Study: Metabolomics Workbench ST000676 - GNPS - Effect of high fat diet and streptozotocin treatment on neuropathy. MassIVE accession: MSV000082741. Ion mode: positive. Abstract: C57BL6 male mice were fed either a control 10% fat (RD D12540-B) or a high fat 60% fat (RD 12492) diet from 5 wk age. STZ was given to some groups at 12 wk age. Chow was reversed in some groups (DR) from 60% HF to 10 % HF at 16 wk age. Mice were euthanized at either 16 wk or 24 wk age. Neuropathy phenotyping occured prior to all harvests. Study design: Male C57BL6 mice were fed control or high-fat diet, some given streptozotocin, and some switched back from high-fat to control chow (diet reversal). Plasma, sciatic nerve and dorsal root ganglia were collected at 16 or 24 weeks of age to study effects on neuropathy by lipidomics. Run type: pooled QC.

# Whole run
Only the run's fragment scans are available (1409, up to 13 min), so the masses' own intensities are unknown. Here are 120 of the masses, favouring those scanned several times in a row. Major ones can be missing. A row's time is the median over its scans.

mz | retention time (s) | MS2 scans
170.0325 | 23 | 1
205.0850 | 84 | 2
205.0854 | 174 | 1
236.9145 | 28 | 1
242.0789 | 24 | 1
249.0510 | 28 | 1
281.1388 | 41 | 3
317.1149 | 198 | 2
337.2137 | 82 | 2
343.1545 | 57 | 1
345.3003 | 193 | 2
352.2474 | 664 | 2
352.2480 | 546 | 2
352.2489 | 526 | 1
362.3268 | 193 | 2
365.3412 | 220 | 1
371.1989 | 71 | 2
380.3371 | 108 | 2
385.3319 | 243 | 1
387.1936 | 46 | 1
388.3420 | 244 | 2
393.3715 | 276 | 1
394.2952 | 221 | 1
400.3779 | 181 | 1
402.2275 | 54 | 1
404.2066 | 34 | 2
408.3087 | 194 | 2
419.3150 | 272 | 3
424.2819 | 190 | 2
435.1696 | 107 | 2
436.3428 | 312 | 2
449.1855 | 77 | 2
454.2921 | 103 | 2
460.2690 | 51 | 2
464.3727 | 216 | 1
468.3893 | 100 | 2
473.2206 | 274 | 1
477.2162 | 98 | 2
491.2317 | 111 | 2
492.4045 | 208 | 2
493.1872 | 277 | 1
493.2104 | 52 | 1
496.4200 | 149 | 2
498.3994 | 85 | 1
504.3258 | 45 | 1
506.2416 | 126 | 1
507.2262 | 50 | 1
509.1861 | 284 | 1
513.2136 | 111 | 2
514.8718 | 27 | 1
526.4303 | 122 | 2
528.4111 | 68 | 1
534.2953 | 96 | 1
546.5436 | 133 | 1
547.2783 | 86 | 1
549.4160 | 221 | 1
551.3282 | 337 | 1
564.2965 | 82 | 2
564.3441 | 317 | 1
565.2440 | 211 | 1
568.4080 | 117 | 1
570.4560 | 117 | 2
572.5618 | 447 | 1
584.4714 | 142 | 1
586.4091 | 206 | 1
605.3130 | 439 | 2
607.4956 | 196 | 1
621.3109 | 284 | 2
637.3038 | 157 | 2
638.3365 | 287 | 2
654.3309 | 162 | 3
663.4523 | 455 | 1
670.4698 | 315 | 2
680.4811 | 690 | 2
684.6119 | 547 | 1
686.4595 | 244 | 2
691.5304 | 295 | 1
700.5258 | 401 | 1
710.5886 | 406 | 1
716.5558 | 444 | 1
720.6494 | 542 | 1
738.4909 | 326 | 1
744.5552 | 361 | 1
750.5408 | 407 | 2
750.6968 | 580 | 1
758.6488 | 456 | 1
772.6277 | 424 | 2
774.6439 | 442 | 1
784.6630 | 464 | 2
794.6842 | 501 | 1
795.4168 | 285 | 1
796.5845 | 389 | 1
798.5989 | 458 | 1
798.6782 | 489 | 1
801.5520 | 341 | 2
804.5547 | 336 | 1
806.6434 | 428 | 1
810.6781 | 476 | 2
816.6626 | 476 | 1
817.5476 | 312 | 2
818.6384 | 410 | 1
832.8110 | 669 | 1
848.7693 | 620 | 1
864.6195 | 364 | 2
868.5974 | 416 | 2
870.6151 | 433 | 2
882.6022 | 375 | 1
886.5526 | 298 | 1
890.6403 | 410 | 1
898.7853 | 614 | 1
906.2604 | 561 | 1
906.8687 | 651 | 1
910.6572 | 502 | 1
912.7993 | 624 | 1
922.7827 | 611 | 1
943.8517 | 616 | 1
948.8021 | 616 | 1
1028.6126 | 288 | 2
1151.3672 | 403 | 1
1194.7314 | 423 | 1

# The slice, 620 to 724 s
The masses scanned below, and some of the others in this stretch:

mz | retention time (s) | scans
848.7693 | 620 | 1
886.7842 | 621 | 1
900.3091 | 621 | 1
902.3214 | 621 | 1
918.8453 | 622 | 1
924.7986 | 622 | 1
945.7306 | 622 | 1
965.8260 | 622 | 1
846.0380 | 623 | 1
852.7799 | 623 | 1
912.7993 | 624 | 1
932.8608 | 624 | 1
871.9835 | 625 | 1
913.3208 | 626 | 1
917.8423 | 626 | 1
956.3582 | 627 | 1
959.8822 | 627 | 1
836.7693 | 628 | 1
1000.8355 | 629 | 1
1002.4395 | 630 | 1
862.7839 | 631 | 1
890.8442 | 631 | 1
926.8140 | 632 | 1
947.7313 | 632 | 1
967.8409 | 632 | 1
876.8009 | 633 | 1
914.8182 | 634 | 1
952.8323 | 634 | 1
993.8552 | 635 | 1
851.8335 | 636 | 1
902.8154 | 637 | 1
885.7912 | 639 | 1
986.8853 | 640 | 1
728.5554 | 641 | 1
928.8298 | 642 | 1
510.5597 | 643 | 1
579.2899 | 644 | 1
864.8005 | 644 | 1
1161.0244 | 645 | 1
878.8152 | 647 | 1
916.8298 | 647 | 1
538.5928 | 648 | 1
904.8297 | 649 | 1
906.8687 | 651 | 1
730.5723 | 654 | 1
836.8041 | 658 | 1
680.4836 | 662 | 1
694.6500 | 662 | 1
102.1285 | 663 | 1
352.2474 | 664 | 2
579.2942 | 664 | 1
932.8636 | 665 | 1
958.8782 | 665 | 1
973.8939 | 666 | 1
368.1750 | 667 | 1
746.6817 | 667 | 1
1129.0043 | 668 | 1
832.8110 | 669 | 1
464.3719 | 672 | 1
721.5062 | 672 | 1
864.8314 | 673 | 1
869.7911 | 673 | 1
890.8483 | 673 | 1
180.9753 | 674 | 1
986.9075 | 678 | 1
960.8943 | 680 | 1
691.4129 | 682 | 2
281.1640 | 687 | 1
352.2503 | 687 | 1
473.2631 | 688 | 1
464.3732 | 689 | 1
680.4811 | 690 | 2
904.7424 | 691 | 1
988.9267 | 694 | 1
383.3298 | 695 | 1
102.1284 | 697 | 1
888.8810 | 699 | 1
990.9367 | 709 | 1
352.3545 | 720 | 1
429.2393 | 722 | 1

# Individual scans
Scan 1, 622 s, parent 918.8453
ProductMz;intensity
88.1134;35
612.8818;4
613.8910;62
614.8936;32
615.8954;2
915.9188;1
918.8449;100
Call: Ion formula probably C58H112NO6+. A better scan would help confirm this.

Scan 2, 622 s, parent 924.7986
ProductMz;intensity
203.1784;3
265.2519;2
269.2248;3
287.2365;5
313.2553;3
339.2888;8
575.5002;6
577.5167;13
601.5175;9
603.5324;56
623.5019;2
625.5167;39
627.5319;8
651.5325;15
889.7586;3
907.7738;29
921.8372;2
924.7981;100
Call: triacylglycerol; TG 56:6; C59H102O6; [M+NH4]+.
Assigned peaks: 203.1784 C15H23+; 269.2248 C20H29+; 287.2365 C20H31O+; 339.2888 C21H39O3+; 575.5002 C37H67O4+; 577.5167 C37H69O4+; 601.5175 C39H69O4+; 603.5324 C39H71O4+; 625.5167 C41H69O4+; 627.5319 C41H71O4+; 651.5325 C43H71O4+; 889.7586 C59H101O5+ (loss of H2O + NH3); 907.7738 C59H103O6+ (loss of NH3); 924.7981 precursor

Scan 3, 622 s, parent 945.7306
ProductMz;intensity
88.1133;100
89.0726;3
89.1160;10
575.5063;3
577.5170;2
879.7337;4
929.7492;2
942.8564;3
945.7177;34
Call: Comes out with scan 2, and the two masses fit one molecule, C59H102O6, as [M+NH4]+ there and [M+K]+ here. The ion is then C59H102KO6+.

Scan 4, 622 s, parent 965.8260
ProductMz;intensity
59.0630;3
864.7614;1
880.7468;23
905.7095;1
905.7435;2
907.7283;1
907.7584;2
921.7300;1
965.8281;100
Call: Ion formula probably C61H109N2O6+. This ion alone may not settle the call.
Assigned peaks: 864.7614 C60H98NO2+; 880.7468 C60H98NO3+; 965.8281 precursor

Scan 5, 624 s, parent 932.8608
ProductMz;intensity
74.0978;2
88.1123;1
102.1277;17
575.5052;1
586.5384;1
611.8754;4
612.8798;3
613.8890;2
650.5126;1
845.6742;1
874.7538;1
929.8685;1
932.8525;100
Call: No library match. No confident formula. Low-mass fragments fit 102.1277 C6H16N+, 88.1123 C5H14N+.

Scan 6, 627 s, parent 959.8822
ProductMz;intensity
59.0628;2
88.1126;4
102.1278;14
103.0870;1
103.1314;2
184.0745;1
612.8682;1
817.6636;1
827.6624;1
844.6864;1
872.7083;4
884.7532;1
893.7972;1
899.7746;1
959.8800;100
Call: Ion formula probably C61H116NO6+. What was isolated is the M+1 isotope of that ion.

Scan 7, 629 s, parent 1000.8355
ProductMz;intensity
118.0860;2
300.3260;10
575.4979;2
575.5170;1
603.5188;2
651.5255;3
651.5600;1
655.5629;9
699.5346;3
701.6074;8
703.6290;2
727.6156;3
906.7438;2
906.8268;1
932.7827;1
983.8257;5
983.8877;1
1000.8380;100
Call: Ion formula probably C65H110NO6+.
Assigned peaks: 300.3260 C19H42NO+; 575.5170 C41H67O+; 603.5188 C38H69NO4+•; 651.5255 C42H69NO4+•; 655.5629 C43H75O4+; 699.5346 C47H71O4+; 701.6074 C45H81O5+; 703.6290 C48H81NO2+•; 727.6156 C46H81NO5+•; 906.7438 C62H98O4+•; 932.7827 C64H102NO3+; 983.8257 C65H109NO5+•; 1000.8380 precursor

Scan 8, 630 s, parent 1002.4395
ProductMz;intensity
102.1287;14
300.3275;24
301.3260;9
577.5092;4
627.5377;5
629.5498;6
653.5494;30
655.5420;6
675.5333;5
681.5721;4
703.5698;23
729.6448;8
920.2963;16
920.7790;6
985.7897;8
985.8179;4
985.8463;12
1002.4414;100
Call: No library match. No confident formula. Low-mass fragments fit 102.1287 C6H16N+.

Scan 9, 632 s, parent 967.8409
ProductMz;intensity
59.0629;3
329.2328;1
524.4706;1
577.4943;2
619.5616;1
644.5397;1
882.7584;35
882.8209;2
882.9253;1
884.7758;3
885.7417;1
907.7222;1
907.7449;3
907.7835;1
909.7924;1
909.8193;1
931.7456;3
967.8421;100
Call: Ion formula C61H111N2O6+; adduct and structure open. This ion alone may not settle the call.
Assigned peaks: 882.7584 C56H100NO6+ (loss of C5H11N); 882.8209 C58H108NO4+ (loss of C3H3NO2); 884.7758 C56H102NO6+ (loss of C5H9N); 967.8421 precursor

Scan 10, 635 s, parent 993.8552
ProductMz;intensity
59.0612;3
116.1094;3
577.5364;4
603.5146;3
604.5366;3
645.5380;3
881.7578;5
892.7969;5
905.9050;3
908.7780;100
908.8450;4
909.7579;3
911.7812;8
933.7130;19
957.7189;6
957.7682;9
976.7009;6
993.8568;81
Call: Ion formula probably C63H113N2O6+. This ion alone may not settle the call.
Assigned peaks: 577.5364 C41H69O+; 881.7578 C57H101O6+; 908.7780 C62H102NO3+; 908.8450 C60H110NO4+ (loss of C3H3NO2); 993.8568 precursor

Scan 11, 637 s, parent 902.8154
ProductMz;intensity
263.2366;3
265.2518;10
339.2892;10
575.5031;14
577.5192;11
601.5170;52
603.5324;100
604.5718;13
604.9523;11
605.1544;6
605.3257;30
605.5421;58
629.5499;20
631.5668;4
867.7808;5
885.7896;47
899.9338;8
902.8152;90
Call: triacylglycerol; TG 54:3; C57H104O6; [M+NH4]+. Sum composition; the individual chains are not resolved.
Assigned peaks: 265.2518 C18H33O+; 339.2892 C21H39O3+; 575.5031 C37H67O4+; 577.5192 C37H69O4+; 601.5170 C39H69O4+; 603.5324 C39H71O4+; 629.5499 C41H73O4+; 867.7808 C57H103O5+ (loss of H2O + NH3); 885.7896 C57H105O6+ (loss of NH3); 902.8152 precursor

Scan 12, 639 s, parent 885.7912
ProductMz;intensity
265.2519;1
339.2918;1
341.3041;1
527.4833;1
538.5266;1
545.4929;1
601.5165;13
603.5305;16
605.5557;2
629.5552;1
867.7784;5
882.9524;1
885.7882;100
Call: Appears at about the same time as scan 11, and the two masses fit one molecule, C57H104O6, as [M+NH4]+ there and [M+H]+ here. That would make the ion C57H105O6+.
Assigned peaks: 341.3041 C21H41O3+; 527.4833 C36H63O2+; 545.4929 C36H65O3+; 601.5165 C39H69O4+; 603.5305 C39H71O4+; 867.7784 C57H103O5+ (loss of H2O); 885.7882 precursor

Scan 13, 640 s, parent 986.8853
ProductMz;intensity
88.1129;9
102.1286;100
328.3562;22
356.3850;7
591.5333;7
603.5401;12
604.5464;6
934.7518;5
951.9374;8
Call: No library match. No confident formula. Low-mass fragments fit 102.1286 C6H16N+, 88.1129 C5H14N+.

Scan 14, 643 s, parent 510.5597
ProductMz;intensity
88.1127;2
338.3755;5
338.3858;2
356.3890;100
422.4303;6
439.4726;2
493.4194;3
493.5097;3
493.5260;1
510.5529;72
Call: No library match. Candidate ion formulas, none certain: C34H72NO+, score 0.79. Top candidate: [M+H]+ of C34H71NO. Assuming C34H72NO+: peaks explained: 356.3890 C23H50NO+, 338.3755 C23H48N+.

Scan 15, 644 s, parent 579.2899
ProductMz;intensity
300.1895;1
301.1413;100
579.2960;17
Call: Ion formula probably C32H44NaO8+.

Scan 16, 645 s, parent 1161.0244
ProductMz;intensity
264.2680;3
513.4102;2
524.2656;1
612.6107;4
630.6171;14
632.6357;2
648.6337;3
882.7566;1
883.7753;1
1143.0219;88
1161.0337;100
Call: C72H138NO9+; most likely C72H137NO9 as [M+H]+. No structure assigned.
Assigned peaks: 1143.0219 C72H136NO8+ (loss of H2O); 1161.0337 precursor

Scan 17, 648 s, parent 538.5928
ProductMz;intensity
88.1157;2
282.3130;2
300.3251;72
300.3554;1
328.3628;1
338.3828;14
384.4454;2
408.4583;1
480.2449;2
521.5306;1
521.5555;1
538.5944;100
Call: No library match. Candidate ion formulas, none certain: C36H76NO+, score 0.63. Top candidate: [M+H]+ of C36H75NO.

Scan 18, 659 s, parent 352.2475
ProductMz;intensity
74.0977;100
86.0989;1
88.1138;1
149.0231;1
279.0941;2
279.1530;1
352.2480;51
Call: Ion formula C20H34NO4+; adduct and structure open. A better scan would help confirm this.

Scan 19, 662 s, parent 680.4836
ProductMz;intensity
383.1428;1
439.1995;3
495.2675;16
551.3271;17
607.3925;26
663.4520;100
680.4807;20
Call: [M+NH4]+ of C42H63O4P; probably Tris(2,4-di-tert-butylphenyl)phosphate, CC(C)(C)c1ccc(OP(=O)(Oc2ccc(C(C)(C)C)cc2C(C)(C)C)Oc2ccc(C(C)(C)C)cc2C(C)(C)C)c(C(C)(C)C)c1 or a near isomer.
Ranked candidates for C42H63O4P [M+NH4]+: Tris(2,4-di-tert-butylphenyl)phosphate, CC(C)(C)c1ccc(OP(=O)(Oc2ccc(C(C)(C)C)cc2C(C)(C)C)Oc2ccc(C(C)(C)C)cc2C(C)(C)C)c(C(C)(C)C)c1 (36%); something else (64%)
Assigned peaks: 495.2675 C30H40O4P+; 551.3271 C34H48O4P+; 607.3925 C38H56O4P+ (loss of C4H11N); 663.4520 C42H64O4P+ (loss of NH3); 680.4807 precursor

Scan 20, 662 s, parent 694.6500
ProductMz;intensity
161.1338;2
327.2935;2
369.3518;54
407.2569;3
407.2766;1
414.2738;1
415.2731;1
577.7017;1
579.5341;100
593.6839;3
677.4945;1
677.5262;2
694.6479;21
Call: Ion formula probably C47H84NO2+.
Assigned peaks: 369.3518 C27H45+; 579.5341 C40H69NO+•; 694.6479 precursor

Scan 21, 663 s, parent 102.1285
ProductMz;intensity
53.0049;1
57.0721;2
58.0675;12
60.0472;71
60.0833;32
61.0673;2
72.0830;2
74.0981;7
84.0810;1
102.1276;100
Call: Ion formula probably C6H16N+.

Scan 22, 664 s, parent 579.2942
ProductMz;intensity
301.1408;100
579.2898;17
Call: Ion formula probably C32H44NaO8+. A better scan would help confirm this.
Assigned peaks: 301.1408 C16H22NaO4+; 579.2898 precursor

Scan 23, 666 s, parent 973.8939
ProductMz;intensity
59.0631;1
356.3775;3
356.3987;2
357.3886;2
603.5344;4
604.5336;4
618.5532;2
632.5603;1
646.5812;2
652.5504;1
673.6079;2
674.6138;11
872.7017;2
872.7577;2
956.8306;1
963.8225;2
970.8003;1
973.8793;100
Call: Ion formula probably C61H117N2O6+. This ion alone may not settle the call.
Assigned peaks: 604.5336 C38H70NO4+; 632.5603 C40H74NO4+; 652.5504 C39H74NO6+; 973.8793 precursor

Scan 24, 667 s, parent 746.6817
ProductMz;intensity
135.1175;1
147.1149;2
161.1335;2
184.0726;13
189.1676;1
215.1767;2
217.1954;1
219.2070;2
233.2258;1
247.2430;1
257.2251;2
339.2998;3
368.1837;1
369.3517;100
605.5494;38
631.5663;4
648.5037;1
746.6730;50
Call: Precursor ion composition C51H88NO2+; no structure assigned.
Assigned peaks: 369.3517 C27H45+; 605.5494 C42H71NO+•; 746.6730 precursor

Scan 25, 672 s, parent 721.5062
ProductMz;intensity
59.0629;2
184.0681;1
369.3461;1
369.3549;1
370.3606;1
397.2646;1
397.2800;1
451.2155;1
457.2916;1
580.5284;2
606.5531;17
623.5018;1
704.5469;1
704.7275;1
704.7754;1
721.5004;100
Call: Ion formula probably C44H70N2O4P+. This ion alone may not settle the call.

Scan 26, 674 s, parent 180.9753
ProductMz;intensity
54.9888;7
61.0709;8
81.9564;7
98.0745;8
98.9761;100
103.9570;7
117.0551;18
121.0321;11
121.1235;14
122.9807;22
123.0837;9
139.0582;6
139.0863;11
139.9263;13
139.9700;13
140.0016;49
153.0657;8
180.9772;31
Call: Reads as inorganic or metal-containing ion.

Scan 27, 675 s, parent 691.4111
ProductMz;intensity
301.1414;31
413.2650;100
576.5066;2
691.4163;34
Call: Ion formula probably C40H60NaO8+. A better scan would help confirm this.
Assigned peaks: 413.2650 C24H38NaO4+; 691.4163 precursor

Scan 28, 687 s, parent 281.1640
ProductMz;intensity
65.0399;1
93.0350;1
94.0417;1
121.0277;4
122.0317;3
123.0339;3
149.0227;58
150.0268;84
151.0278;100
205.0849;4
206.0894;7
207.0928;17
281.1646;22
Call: Ion formula probably C16H23O4+. What was isolated is the M+2 isotope of that ion.

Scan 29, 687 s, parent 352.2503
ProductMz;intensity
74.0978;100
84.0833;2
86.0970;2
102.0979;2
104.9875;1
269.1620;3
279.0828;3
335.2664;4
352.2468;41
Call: Ion formula probably C20H34NO4+. A better scan would help confirm this.

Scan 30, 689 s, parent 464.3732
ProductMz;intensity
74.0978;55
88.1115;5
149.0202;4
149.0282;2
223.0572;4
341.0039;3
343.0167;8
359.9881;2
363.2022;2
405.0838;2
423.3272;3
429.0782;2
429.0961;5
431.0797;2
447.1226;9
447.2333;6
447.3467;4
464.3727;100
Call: Ion formula probably C28H50NO4+. A better scan would help confirm this.

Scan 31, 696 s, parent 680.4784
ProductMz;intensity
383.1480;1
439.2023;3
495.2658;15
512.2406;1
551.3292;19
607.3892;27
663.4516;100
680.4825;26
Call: [M+NH4]+ of C42H63O4P; probably Tris(2,4-di-tert-butylphenyl)phosphate, CC(C)(C)c1ccc(OP(=O)(Oc2ccc(C(C)(C)C)cc2C(C)(C)C)Oc2ccc(C(C)(C)C)cc2C(C)(C)C)c(C(C)(C)C)c1 or a near isomer. Class: Organic phosphoric acids and derivatives.
Ranked candidates for C42H63O4P [M+NH4]+: Tris(2,4-di-tert-butylphenyl)phosphate, CC(C)(C)c1ccc(OP(=O)(Oc2ccc(C(C)(C)C)cc2C(C)(C)C)Oc2ccc(C(C)(C)C)cc2C(C)(C)C)c(C(C)(C)C)c1 (36%); tris(3,5-ditert-butylphenyl) phosphate, CC(C)(C)c1cc(OP(=O)(Oc2cc(C(C)(C)C)cc(C(C)(C)C)c2)Oc2cc(C(C)(C)C)cc(C(C)(C)C)c2)cc(C(C)(C)C)c1 (4%); something else (60%)
Assigned peaks: 495.2658 C30H40O4P+; 551.3292 C34H48O4P+; 607.3892 C38H56O4P+ (loss of C4H11N); 663.4516 C42H64O4P+ (loss of NH3); 680.4825 precursor

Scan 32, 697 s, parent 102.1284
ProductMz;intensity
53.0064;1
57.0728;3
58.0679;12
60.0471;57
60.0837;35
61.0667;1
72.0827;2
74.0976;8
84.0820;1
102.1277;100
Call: Ion formula probably C6H16N+.

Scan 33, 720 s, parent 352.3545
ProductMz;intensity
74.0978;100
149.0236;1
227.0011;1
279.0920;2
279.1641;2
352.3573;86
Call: Ion formula probably C23H46NO+. A better scan would help confirm this.

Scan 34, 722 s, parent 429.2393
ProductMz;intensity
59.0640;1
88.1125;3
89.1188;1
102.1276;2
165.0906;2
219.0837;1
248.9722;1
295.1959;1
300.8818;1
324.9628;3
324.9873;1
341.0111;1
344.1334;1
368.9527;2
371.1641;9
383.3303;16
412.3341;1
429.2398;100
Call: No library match. No confident formula. Low-mass fragments fit 102.1276 C6H16N+, 88.1125 C5H14N+.

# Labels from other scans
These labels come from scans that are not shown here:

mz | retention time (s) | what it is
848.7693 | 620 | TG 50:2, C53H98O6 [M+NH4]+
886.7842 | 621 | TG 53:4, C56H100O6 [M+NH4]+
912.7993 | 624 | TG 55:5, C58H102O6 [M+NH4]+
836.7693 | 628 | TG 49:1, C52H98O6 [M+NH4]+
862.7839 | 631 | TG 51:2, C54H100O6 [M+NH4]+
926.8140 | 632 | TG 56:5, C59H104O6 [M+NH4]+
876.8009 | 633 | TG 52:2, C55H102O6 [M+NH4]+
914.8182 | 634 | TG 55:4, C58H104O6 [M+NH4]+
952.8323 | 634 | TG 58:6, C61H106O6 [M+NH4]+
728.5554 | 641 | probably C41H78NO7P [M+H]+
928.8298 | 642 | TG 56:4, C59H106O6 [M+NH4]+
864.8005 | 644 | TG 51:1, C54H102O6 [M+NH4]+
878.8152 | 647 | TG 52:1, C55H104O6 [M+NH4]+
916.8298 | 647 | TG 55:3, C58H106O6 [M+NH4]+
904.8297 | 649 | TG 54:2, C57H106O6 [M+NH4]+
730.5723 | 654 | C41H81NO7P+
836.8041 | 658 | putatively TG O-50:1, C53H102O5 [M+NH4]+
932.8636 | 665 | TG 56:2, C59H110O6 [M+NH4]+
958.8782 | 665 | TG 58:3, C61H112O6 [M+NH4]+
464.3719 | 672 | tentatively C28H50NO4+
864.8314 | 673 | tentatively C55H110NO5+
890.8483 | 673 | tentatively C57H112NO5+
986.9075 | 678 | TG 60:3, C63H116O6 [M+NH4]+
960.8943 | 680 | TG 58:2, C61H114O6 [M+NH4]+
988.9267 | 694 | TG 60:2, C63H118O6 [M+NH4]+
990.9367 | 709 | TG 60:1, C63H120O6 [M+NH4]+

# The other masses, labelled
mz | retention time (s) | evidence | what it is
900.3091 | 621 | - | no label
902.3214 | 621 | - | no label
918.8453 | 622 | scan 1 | tentatively C58H112NO6+
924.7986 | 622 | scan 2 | TG 56:6, C59H102O6 [M+NH4]+
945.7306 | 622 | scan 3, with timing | probably [M+K]+ of the molecule that gives 924.7986 (TG 56:6)
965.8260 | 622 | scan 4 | tentatively C61H109N2O6+
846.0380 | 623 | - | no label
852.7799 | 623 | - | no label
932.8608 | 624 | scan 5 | no label
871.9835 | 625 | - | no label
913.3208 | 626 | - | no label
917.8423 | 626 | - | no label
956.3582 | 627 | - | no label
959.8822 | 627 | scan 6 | perhaps an isotope peak of C61H116NO6+
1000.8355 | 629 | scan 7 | tentatively C65H110NO6+
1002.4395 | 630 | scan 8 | no label
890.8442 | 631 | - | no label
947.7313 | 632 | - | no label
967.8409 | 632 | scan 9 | probably C61H111N2O6+
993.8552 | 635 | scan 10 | tentatively C63H113N2O6+
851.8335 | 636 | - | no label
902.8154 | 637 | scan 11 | TG 54:3, C57H104O6 [M+NH4]+
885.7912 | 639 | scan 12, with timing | probably [M+H]+ of the molecule that gives 902.8154 (TG 54:3)
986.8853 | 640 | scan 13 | no label
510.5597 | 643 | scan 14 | no label
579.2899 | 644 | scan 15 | tentatively C32H44NaO8+
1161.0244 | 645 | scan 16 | probably C72H137NO9 [M+H]+
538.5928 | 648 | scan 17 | no label
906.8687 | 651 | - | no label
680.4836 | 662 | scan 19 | likely Tris(2,4-di-tert-butylphenyl)phosphate or an isomer, C42H63O4P [M+NH4]+, usually a lab contaminant
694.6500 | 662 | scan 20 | tentatively C47H84NO2+
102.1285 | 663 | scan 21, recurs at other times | tentatively C6H16N+ (perhaps background, or a peak's tail)
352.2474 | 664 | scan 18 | probably C20H34NO4+
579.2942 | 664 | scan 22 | tentatively C32H44NaO8+
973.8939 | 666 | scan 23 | tentatively C61H117N2O6+
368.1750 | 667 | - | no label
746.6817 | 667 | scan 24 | C51H88NO2+
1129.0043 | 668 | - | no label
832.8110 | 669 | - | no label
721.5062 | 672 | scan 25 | tentatively C44H70N2O4P+
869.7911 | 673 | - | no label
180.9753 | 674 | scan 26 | probably an inorganic or metal-containing ion
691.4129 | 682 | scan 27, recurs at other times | tentatively C40H60NaO8+ (perhaps background, or a peak's tail)
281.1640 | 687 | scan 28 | perhaps an isotope peak of C16H23O4+
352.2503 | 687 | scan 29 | tentatively C20H34NO4+
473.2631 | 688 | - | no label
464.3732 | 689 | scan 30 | tentatively C28H50NO4+
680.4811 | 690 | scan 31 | likely Tris(2,4-di-tert-butylphenyl)phosphate or an isomer, C42H63O4P [M+NH4]+, usually a lab contaminant
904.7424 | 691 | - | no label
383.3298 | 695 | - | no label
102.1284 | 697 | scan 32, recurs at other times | tentatively C6H16N+ (perhaps background, or a peak's tail)
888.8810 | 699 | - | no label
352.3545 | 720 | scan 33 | tentatively C23H46NO+
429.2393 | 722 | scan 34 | no label

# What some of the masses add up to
- At 622 s, 2 masses probably come from one molecule, TG 56:6 (C59H102O6): 924.7986 [M+NH4]+ and 945.7306 [M+K]+.
- At 637 s, 2 masses probably come from one molecule, TG 54:3 (C57H104O6): 902.8154 [M+NH4]+ and 885.7912 [M+H]+.